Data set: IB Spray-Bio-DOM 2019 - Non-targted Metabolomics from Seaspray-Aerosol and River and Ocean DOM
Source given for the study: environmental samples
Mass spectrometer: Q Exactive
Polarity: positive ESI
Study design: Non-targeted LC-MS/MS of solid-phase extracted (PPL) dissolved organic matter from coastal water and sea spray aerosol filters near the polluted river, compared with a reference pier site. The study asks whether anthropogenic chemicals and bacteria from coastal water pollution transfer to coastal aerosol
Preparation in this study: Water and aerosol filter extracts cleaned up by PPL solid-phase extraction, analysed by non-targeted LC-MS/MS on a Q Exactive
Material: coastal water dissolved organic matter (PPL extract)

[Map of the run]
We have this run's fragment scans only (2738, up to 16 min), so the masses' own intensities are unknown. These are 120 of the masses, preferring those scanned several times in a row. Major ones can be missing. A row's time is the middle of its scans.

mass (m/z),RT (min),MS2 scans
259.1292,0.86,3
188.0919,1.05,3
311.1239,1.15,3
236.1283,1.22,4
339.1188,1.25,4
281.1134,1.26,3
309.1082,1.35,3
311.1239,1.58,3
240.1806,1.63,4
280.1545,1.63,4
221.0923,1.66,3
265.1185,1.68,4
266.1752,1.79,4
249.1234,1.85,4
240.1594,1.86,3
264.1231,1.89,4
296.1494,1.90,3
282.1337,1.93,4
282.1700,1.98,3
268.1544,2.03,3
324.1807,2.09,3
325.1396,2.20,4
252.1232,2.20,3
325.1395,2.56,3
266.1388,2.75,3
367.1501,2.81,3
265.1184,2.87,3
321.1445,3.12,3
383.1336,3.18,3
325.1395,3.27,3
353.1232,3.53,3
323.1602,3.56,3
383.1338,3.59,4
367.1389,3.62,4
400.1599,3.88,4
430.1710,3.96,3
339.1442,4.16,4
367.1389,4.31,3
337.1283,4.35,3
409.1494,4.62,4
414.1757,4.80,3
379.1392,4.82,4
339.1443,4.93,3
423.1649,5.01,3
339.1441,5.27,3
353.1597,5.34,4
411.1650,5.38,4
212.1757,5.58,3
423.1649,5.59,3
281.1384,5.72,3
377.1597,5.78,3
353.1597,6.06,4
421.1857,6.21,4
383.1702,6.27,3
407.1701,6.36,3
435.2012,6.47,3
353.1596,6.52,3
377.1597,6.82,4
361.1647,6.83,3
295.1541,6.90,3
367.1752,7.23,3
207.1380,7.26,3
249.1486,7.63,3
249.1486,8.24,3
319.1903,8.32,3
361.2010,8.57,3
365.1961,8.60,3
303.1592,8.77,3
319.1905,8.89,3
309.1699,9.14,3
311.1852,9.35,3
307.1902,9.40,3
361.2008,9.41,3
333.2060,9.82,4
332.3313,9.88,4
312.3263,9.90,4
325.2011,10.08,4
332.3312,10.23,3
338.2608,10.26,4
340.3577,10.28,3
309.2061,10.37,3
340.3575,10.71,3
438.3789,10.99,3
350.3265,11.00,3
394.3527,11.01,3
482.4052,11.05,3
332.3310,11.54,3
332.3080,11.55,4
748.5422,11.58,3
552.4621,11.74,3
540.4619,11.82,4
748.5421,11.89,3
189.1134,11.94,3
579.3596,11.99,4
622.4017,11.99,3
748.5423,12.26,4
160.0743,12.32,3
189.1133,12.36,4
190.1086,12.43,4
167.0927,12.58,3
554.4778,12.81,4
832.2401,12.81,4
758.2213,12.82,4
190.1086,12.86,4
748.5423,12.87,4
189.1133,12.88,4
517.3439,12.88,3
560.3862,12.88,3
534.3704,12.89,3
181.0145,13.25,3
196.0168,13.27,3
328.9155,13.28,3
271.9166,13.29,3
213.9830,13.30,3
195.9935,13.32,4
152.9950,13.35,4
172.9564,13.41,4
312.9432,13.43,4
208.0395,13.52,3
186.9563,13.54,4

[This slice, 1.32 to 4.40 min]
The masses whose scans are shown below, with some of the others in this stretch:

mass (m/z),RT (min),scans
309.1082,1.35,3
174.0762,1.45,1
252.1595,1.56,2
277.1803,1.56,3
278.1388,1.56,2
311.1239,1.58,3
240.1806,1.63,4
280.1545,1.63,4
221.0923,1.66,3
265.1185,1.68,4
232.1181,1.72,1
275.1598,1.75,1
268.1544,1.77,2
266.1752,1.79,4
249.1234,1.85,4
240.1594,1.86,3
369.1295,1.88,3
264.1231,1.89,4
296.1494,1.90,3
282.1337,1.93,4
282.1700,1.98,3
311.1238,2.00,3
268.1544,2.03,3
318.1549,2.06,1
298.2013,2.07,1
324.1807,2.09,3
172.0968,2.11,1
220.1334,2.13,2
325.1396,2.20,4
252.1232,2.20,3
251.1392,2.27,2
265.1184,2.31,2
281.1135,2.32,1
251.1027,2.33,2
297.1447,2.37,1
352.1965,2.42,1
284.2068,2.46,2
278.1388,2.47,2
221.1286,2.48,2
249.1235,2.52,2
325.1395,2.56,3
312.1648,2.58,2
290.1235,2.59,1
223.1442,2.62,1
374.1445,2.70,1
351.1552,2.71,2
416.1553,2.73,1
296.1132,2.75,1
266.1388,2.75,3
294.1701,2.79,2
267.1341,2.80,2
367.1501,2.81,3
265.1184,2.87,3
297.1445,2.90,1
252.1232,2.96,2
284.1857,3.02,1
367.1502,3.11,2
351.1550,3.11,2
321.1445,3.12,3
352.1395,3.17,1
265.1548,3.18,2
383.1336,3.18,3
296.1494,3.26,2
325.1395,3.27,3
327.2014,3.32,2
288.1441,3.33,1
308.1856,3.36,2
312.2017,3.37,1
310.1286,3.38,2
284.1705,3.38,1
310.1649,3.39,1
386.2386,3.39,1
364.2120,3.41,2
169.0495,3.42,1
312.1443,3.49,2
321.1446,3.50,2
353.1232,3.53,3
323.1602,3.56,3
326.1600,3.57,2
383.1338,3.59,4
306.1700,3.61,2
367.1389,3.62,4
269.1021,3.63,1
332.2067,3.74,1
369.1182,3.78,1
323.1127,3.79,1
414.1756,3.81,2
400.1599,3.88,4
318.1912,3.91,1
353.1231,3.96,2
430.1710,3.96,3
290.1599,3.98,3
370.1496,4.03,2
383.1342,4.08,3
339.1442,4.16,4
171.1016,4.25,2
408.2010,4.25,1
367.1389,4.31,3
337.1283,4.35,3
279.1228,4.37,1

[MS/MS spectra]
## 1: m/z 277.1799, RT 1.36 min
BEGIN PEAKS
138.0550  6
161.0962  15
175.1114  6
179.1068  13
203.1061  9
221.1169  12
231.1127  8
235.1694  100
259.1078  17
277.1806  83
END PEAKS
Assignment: Ion C17H25O3+, likely [M+H]+ of C17H24O3; structure open. Confidence 0.80.
Annotated peaks: 161.0962 = C11H13O+; 175.1114 = C12H15O+; 179.1068 = C11H15O2+ (loss of C6H10O); 203.1061 = C13H15O2+ (loss of C4H10O); 221.1169 = C13H17O3+ (loss of C4H8); 235.1694 = C15H23O2+ (loss of C2H2O); 277.1806 = C17H25O3+ precursor

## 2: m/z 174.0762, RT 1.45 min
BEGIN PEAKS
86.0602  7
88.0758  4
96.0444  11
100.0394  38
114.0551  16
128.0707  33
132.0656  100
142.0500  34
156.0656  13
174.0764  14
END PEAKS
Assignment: Ion C7H12NO4+, likely [M+H]+ of C7H11NO4; structure open. Confidence 0.98.
Annotated peaks: 86.0602 = C4H8NO+ (loss of C3H4O3); 88.0758 = C4H10NO+ (loss of C3H2O3); 96.0444 = C5H6NO+ (loss of C2H6O3); 100.0394 = C4H6NO2+ (loss of C3H6O2); 114.0551 = C5H8NO2+ (loss of C2H4O2); 128.0707 = C6H10NO2+ (loss of CH2O2); 132.0656 = C5H10NO3+ (loss of C2H2O); 142.0500 = C6H8NO3+ (loss of CH4O); 156.0656 = C7H10NO3+ (loss of H2O); 174.0764 = C7H12NO4+ precursor

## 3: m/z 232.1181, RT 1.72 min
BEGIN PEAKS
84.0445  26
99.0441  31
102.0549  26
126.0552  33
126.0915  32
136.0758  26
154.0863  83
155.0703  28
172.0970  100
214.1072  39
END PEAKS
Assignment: The ion is C10H18NO5+. Confidence 1.00.
Annotated peaks: 84.0445 = C4H6NO+; 99.0441 = C5H7O2+; 102.0549 = C4H8NO2+; 126.0552 = C6H8NO2+; 126.0915 = C7H12NO+; 136.0758 = C8H10NO+; 154.0863 = C8H12NO2+ (loss of C2H6O3); 155.0703 = C8H11O3+ (loss of C2H7NO2); 172.0970 = C8H14NO3+ (loss of C2H4O2); 214.1072 = C10H16NO4+ (loss of H2O)

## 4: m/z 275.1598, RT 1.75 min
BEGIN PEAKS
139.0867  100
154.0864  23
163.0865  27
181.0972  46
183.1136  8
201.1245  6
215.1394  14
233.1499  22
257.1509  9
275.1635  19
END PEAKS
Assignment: The ion is C12H23N2O5+. Confidence 0.95.
Annotated peaks: 139.0867 = C7H11N2O+; 154.0864 = C8H12NO2+; 163.0865 = C9H11N2O+; 181.0972 = C9H13N2O2+; 183.1136 = C9H15N2O2+ (loss of C3H8O3); 215.1394 = C10H19N2O3+ (loss of C2H4O2); 233.1499 = C10H21N2O4+ (loss of C2H2O); 275.1635 = C12H23N2O5+ precursor

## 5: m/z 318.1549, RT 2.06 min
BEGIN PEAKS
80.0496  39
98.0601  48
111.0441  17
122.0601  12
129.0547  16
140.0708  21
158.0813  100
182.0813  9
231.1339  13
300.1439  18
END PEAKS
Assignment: The ion is C14H24NO7+. Confidence 0.98.
Annotated peaks: 80.0496 = C5H6N+; 98.0601 = C5H8NO+; 111.0441 = C6H7O2+; 122.0601 = C7H8NO+; 129.0547 = C6H9O3+; 140.0708 = C7H10NO2+; 158.0813 = C7H12NO3+; 182.0813 = C9H12NO3+; 300.1439 = C14H22NO6+ (loss of H2O)

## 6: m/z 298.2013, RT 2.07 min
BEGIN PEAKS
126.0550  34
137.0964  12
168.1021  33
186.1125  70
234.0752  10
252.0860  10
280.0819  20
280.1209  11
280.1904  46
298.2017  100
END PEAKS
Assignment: The ion is C16H28NO4+. Confidence 1.00.
Annotated peaks: 126.0550 = C6H8NO2+; 137.0964 = C9H13O+; 168.1021 = C9H14NO2+; 186.1125 = C9H16NO3+; 280.1904 = C16H26NO3+ (loss of H2O); 298.2017 = C16H28NO4+ precursor

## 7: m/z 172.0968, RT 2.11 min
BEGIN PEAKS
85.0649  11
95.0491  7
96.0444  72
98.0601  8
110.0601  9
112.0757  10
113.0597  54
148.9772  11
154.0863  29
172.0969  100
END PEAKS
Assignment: The ion is C8H14NO3+. Confidence 0.99.
Annotated peaks: 85.0649 = C5H9O+ (loss of C3H5NO2); 95.0491 = C6H7O+ (loss of C2H7NO2); 96.0444 = C5H6NO+ (loss of C3H8O2); 98.0601 = C5H8NO+ (loss of C3H6O2); 110.0601 = C6H8NO+ (loss of C2H6O2); 112.0757 = C6H10NO+ (loss of C2H4O2); 113.0597 = C6H9O2+ (loss of C2H5NO); 154.0863 = C8H12NO2+ (loss of H2O); 172.0969 = C8H14NO3+ precursor

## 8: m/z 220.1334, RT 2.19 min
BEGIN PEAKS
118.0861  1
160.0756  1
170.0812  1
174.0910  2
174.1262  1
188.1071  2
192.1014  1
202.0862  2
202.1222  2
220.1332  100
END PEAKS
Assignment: The ion is C13H18NO2+. Confidence 0.99.
Annotated peaks: 118.0861 = C5H12NO2+; 160.0756 = C10H10NO+ (loss of C3H8O); 174.0910 = C11H12NO+ (loss of C2H6O); 188.1071 = C12H14NO+ (loss of CH4O); 192.1014 = C11H14NO2+ (loss of C2H4); 202.1222 = C13H16NO+ (loss of H2O); 220.1332 = C13H18NO2+ precursor

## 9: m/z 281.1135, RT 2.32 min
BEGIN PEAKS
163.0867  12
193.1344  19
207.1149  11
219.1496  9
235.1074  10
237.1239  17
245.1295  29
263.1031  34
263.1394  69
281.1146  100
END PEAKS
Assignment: Ion formula probably C13H17N2O5+.

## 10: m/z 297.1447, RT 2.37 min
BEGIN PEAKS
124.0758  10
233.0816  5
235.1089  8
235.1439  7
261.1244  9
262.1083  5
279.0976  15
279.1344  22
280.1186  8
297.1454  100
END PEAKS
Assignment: The ion is C14H21N2O5+. Confidence 0.99.
Annotated peaks: 124.0758 = C7H10NO+; 233.0816 = C13H13O4+; 235.1439 = C13H19N2O2+ (loss of CH2O3); 261.1244 = C14H17N2O3+ (loss of 2 H2O); 262.1083 = C14H16NO4+ (loss of H2O + NH3); 279.1344 = C14H19N2O4+ (loss of H2O); 280.1186 = C14H18NO5+ (loss of NH3); 297.1454 = C14H21N2O5+ precursor

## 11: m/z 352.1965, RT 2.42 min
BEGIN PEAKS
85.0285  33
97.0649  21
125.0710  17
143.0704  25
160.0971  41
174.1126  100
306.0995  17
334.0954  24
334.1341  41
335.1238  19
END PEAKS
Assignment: Ion C15H30NO8+, likely [M+H]+ of C15H29NO8; structure open. Confidence 0.86.
Annotated peaks: 85.0285 = C4H5O2+; 97.0649 = C6H9O+; 143.0704 = C7H11O3+; 160.0971 = C7H14NO3+; 174.1126 = C8H16NO3+

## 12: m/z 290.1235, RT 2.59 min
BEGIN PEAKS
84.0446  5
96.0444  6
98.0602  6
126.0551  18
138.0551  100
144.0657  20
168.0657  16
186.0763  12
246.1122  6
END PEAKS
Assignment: The ion is C12H20NO7+. Confidence 1.00.
Annotated peaks: 84.0446 = C4H6NO+; 96.0444 = C5H6NO+; 98.0602 = C5H8NO+; 126.0551 = C6H8NO2+; 138.0551 = C7H8NO2+; 144.0657 = C6H10NO3+; 168.0657 = C8H10NO3+; 186.0763 = C8H12NO4+

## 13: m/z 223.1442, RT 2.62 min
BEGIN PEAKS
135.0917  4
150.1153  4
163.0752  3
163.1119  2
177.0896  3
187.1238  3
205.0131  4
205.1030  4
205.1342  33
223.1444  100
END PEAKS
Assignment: The ion is C12H19N2O2+. Confidence 1.00.
Annotated peaks: 135.0917 = C8H11N2+ (loss of C4H8O2); 150.1153 = C9H14N2+•; 163.0752 = C10H11O2+ (loss of C2H8N2); 163.1119 = C11H15O+ (loss of CH4N2O); 187.1238 = C12H15N2+ (loss of 2 H2O); 205.1342 = C12H17N2O+ (loss of H2O); 223.1444 = C12H19N2O2+ precursor

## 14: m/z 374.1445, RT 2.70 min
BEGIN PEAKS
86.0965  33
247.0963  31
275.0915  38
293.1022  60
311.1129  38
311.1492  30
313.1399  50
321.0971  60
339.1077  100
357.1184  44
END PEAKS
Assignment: The ion is C16H24NO9+. Confidence 0.99.
Annotated peaks: 247.0963 = C14H15O4+; 275.0915 = C15H15O5+; 293.1022 = C15H17O6+; 311.1129 = C15H19O7+ (loss of CH5NO2); 321.0971 = C16H17O7+ (loss of 2 H2O + NH3); 339.1077 = C16H19O8+ (loss of H2O + NH3); 357.1184 = C16H21O9+ (loss of NH3)

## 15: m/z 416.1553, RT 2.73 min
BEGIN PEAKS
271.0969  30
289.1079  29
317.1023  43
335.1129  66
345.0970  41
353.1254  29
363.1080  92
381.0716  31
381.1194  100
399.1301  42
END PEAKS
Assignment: Ion C18H26NO10+, likely [M+NH4]+ of C18H22O10; structure open. Confidence 0.95.
Annotated peaks: 271.0969 = C16H15O4+; 289.1079 = C16H17O5+; 317.1023 = C17H17O6+; 335.1129 = C17H19O7+; 345.0970 = C18H17O7+; 363.1080 = C18H19O8+ (loss of 2 H2O + NH3)

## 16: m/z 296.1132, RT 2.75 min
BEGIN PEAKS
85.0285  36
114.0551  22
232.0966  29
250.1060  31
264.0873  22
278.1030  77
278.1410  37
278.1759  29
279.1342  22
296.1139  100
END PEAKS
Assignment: The ion is C14H18NO6+. Confidence 0.96.
Annotated peaks: 85.0285 = C4H5O2+; 114.0551 = C5H8NO2+; 232.0966 = C13H14NO3+ (loss of CH2O2 + H2O); 264.0873 = C13H14NO5+ (loss of CH4O); 278.1030 = C14H16NO5+ (loss of H2O); 296.1139 = C14H18NO6+ precursor

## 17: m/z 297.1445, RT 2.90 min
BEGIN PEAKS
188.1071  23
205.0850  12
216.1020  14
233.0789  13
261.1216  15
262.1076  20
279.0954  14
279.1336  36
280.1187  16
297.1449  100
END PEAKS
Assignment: The ion is C14H21N2O5+. Confidence 0.98.
Annotated peaks: 188.1071 = C12H14NO+; 216.1020 = C13H14NO2+; 262.1076 = C14H16NO4+ (loss of H2O + NH3); 279.1336 = C14H19N2O4+ (loss of H2O); 280.1187 = C14H18NO5+ (loss of NH3); 297.1449 = C14H21N2O5+ precursor

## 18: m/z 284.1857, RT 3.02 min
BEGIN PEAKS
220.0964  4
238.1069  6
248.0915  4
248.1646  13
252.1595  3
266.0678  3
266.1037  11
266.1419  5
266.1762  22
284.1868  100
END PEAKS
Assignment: The ion is C15H26NO4+.

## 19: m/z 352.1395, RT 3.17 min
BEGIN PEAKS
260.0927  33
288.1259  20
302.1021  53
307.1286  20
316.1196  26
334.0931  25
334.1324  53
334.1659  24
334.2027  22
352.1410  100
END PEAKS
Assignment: Ion C17H22NO7+, likely [M+H]+ of C17H21NO7; structure open.

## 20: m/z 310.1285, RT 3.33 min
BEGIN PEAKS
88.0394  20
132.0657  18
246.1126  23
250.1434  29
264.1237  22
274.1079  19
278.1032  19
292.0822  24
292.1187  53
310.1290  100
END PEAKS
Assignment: Ion C15H20NO6+, likely [M+H]+ of C15H19NO6; structure open. Confidence 0.91.
Annotated peaks: 88.0394 = C3H6NO2+; 132.0657 = C5H10NO3+; 246.1126 = C14H16NO3+ (loss of CH2O2 + H2O); 264.1237 = C14H18NO4+ (loss of CH2O2); 274.1079 = C15H16NO4+ (loss of 2 H2O); 278.1032 = C14H16NO5+ (loss of CH4O); 292.1187 = C15H18NO5+ (loss of H2O); 310.1290 = C15H20NO6+ precursor

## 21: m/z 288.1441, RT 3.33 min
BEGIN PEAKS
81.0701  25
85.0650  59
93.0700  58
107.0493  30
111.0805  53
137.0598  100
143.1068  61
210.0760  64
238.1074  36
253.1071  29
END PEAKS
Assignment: The ion is C13H22NO6+. Confidence 0.99.
Annotated peaks: 81.0701 = C6H9+; 85.0650 = C5H9O+; 93.0700 = C7H9+; 107.0493 = C7H7O+; 111.0805 = C7H11O+; 137.0598 = C8H9O2+; 143.1068 = C8H15O2+; 210.0760 = C10H12NO4+; 238.1074 = C12H16NO4+; 253.1071 = C13H17O5+ (loss of H2O + NH3)

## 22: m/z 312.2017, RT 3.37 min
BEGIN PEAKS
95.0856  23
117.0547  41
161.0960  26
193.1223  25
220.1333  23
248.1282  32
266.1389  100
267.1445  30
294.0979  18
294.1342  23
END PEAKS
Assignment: Ion C13H30NO7+, likely [M+NH4]+ of C13H26O7; structure open.

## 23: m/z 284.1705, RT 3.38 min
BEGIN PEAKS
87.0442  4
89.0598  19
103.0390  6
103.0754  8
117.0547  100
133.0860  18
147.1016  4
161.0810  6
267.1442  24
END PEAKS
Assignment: Ion C11H26NO7+, likely [M+NH4]+ of C11H22O7; structure open. Confidence 0.99. Likely class: Carboxylic acids and derivatives.
Annotated peaks: 87.0442 = C4H7O2+; 89.0598 = C4H9O2+; 103.0390 = C4H7O3+; 103.0754 = C5H11O2+; 117.0547 = C5H9O3+; 133.0860 = C6H13O3+; 147.1016 = C7H15O3+; 267.1442 = C11H23O7+ (loss of NH3)

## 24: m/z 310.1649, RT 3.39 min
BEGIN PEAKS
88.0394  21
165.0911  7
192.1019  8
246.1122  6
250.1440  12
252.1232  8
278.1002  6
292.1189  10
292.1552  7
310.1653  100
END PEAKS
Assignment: The ion is C16H24NO5+. Confidence 1.00.
Annotated peaks: 88.0394 = C3H6NO2+; 165.0911 = C10H13O2+; 192.1019 = C11H14NO2+; 246.1122 = C14H16NO3+; 250.1440 = C14H20NO3+ (loss of C2H4O2); 252.1232 = C13H18NO4+ (loss of C3H6O); 292.1552 = C16H22NO4+ (loss of H2O); 310.1653 = C16H24NO5+ precursor

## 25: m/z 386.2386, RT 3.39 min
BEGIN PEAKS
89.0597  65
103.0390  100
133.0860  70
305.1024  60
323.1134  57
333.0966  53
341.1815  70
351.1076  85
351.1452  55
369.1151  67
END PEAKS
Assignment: Ion formula probably C16H36NO9+. Some main peaks are unassigned, so the spectrum may be mixed.

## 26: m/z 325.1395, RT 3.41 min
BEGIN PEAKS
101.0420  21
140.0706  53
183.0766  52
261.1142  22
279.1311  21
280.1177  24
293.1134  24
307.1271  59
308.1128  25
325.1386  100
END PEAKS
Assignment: The ion is C15H21N2O6+. A better scan would help confirm this. Confidence 0.92.
Annotated peaks: 140.0706 = C7H10NO2+; 183.0766 = C8H11N2O3+; 280.1177 = C14H18NO5+ (loss of CH3NO); 293.1134 = C14H17N2O5+ (loss of CH4O); 308.1128 = C15H18NO6+ (loss of NH3); 325.1386 = C15H21N2O6+ precursor

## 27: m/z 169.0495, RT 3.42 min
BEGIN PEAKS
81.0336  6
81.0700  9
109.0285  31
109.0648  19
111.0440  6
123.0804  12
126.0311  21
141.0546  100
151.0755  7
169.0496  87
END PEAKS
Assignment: Ion C8H9O4+, likely [M+H]+ of C8H8O4; structure open. Confidence 0.81.
Annotated peaks: 81.0336 = C5H5O+ (loss of C3H4O3); 81.0700 = C6H9+ (loss of C2O4); 109.0285 = C6H5O2+ (loss of C2H4O2); 111.0440 = C6H7O2+ (loss of C2H2O2); 126.0311 = C6H6O3+•; 141.0546 = C7H9O3+ (loss of CO); 169.0496 = C8H9O4+ precursor

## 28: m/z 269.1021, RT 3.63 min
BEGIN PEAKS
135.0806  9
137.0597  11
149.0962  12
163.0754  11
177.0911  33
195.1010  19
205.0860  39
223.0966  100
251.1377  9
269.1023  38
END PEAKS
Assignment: The ion is C13H17O6+. Confidence 1.00.
Annotated peaks: 135.0806 = C9H11O+; 137.0597 = C8H9O2+; 149.0962 = C10H13O+; 163.0754 = C10H11O2+; 177.0911 = C11H13O2+ (loss of C2H4O4); 195.1010 = C11H15O3+ (loss of C2H2O3); 205.0860 = C12H13O3+ (loss of CH2O2 + H2O); 223.0966 = C12H15O4+ (loss of CH2O2); 269.1023 = C13H17O6+ precursor

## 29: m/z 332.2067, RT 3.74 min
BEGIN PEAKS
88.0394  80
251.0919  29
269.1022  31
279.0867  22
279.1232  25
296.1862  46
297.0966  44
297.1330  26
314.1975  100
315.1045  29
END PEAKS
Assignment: Ion formula probably C16H30NO6+.

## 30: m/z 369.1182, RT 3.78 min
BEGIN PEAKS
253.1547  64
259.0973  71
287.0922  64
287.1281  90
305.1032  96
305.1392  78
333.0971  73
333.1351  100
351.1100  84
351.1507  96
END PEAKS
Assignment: Ion formula probably C17H21O9+. May be an in-source fragment. Confidence 0.64.
Annotated peaks: 259.0973 = C15H15O4+; 287.0922 = C16H15O5+; 333.0971 = C17H17O7+ (loss of 2 H2O)

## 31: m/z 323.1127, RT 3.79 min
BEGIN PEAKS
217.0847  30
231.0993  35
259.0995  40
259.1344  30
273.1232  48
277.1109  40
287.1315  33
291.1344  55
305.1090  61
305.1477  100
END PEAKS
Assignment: No annotation.

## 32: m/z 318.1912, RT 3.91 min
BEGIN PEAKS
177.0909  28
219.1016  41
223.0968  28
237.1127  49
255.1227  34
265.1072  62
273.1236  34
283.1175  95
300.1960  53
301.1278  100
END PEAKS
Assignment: Reads as calcium adduct ion (CaC10H31N4O3Na+). Confidence 0.60.

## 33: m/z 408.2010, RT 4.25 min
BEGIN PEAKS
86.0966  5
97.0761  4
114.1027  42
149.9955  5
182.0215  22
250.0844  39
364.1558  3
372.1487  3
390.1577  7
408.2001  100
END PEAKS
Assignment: Small ions: 114.1027 C5H12N3+, 97.0761 C5H9N2+, 86.0966 C5H12N+.

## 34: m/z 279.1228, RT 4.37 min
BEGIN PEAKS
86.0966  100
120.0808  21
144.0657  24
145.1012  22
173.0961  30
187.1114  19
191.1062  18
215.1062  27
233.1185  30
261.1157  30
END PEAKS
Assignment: Precursor loses CH2O2 to 233.1185, CH2O2 + H2O to 215.1062. Small ions: 145.1012 C11H13+, 144.0657 C6H10NO3+, 120.0808 C8H10N+, 86.0966 C5H12N+. Possible markers: 120.0808 (phenylalanine immonium), 86.0966 (leucine or isoleucine immonium).

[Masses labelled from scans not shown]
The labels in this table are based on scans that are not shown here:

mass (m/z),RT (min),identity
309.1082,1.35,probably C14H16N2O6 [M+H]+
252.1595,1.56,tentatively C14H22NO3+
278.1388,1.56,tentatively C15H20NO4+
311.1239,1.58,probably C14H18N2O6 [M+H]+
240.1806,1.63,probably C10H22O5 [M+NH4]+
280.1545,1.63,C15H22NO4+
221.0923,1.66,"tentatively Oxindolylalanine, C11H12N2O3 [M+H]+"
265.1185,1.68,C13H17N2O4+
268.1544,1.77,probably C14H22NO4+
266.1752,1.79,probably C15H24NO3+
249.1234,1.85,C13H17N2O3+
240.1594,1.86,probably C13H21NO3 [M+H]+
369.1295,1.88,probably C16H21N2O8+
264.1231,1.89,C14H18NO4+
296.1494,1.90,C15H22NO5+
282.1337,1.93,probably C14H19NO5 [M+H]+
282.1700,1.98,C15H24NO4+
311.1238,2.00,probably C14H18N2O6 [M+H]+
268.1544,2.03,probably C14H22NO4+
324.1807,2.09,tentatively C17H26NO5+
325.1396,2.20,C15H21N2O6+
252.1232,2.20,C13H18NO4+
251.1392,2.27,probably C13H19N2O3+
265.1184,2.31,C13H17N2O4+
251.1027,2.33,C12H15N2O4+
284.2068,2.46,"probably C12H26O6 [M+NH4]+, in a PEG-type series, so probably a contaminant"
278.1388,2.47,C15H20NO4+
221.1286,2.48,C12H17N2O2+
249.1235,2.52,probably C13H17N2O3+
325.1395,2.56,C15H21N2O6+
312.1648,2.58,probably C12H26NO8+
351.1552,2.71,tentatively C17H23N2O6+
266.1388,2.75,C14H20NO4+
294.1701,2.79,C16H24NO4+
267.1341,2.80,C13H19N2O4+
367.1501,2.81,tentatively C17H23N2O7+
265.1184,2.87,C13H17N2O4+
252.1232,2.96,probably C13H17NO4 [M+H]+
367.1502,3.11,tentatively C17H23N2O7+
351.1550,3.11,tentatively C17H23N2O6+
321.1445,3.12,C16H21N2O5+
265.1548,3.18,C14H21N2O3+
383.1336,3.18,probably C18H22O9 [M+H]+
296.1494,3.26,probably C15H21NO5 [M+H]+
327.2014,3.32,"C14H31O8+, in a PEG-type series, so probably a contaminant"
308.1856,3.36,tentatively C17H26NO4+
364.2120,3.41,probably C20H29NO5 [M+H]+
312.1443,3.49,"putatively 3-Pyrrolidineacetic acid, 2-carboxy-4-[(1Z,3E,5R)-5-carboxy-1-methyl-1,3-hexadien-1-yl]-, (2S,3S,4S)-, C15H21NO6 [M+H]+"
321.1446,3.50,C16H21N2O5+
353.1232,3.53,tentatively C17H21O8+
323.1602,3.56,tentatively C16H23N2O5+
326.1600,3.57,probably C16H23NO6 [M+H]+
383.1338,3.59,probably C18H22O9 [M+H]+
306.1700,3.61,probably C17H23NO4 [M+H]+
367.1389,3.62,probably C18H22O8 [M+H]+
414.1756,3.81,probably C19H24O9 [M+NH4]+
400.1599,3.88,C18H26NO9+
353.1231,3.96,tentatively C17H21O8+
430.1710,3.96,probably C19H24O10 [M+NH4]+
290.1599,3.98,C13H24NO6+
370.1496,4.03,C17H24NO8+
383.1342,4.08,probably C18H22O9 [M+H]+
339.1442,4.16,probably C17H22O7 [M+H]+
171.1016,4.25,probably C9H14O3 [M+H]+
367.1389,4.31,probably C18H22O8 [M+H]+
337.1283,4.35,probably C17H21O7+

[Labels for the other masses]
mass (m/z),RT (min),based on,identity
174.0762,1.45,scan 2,probably C7H11NO4 [M+H]+
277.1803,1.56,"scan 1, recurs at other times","probably C17H24O3 [M+H]+ (perhaps background, or a peak's tail)"
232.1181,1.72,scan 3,C10H18NO5+
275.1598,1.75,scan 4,C12H23N2O5+
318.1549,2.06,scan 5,C14H24NO7+
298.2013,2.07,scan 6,C16H28NO4+
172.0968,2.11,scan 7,C8H14NO3+
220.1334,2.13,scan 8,C13H18NO2+
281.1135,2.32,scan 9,tentatively C13H17N2O5+
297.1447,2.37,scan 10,C14H21N2O5+
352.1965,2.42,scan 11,probably C15H29NO8 [M+H]+
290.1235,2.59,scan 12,C12H20NO7+
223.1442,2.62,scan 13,C12H19N2O2+
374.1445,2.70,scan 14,C16H24NO9+
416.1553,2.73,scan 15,probably C18H22O10 [M+NH4]+
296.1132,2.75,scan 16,C14H18NO6+
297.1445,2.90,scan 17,C14H21N2O5+
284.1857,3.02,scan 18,probably C15H26NO4+
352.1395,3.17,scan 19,probably C17H21NO7 [M+H]+
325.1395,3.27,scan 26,probably C15H21N2O6+
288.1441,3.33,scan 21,C13H22NO6+
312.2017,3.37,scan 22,probably C13H26O7 [M+NH4]+
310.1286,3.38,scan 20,probably C15H19NO6 [M+H]+
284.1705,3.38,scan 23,"probably C11H22O7 [M+NH4]+, in a PEG-type series, so probably a contaminant"
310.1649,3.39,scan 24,C16H24NO5+
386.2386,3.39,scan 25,tentatively C16H36NO9+ (the spectrum may be mixed)
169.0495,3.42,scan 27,probably C8H8O4 [M+H]+
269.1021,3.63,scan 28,C13H17O6+
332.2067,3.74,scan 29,tentatively C16H30NO6+
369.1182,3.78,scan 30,tentatively C17H21O9+
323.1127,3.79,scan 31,no label
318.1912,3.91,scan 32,probably a calcium adduct ion
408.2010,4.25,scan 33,no label
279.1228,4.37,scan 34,no label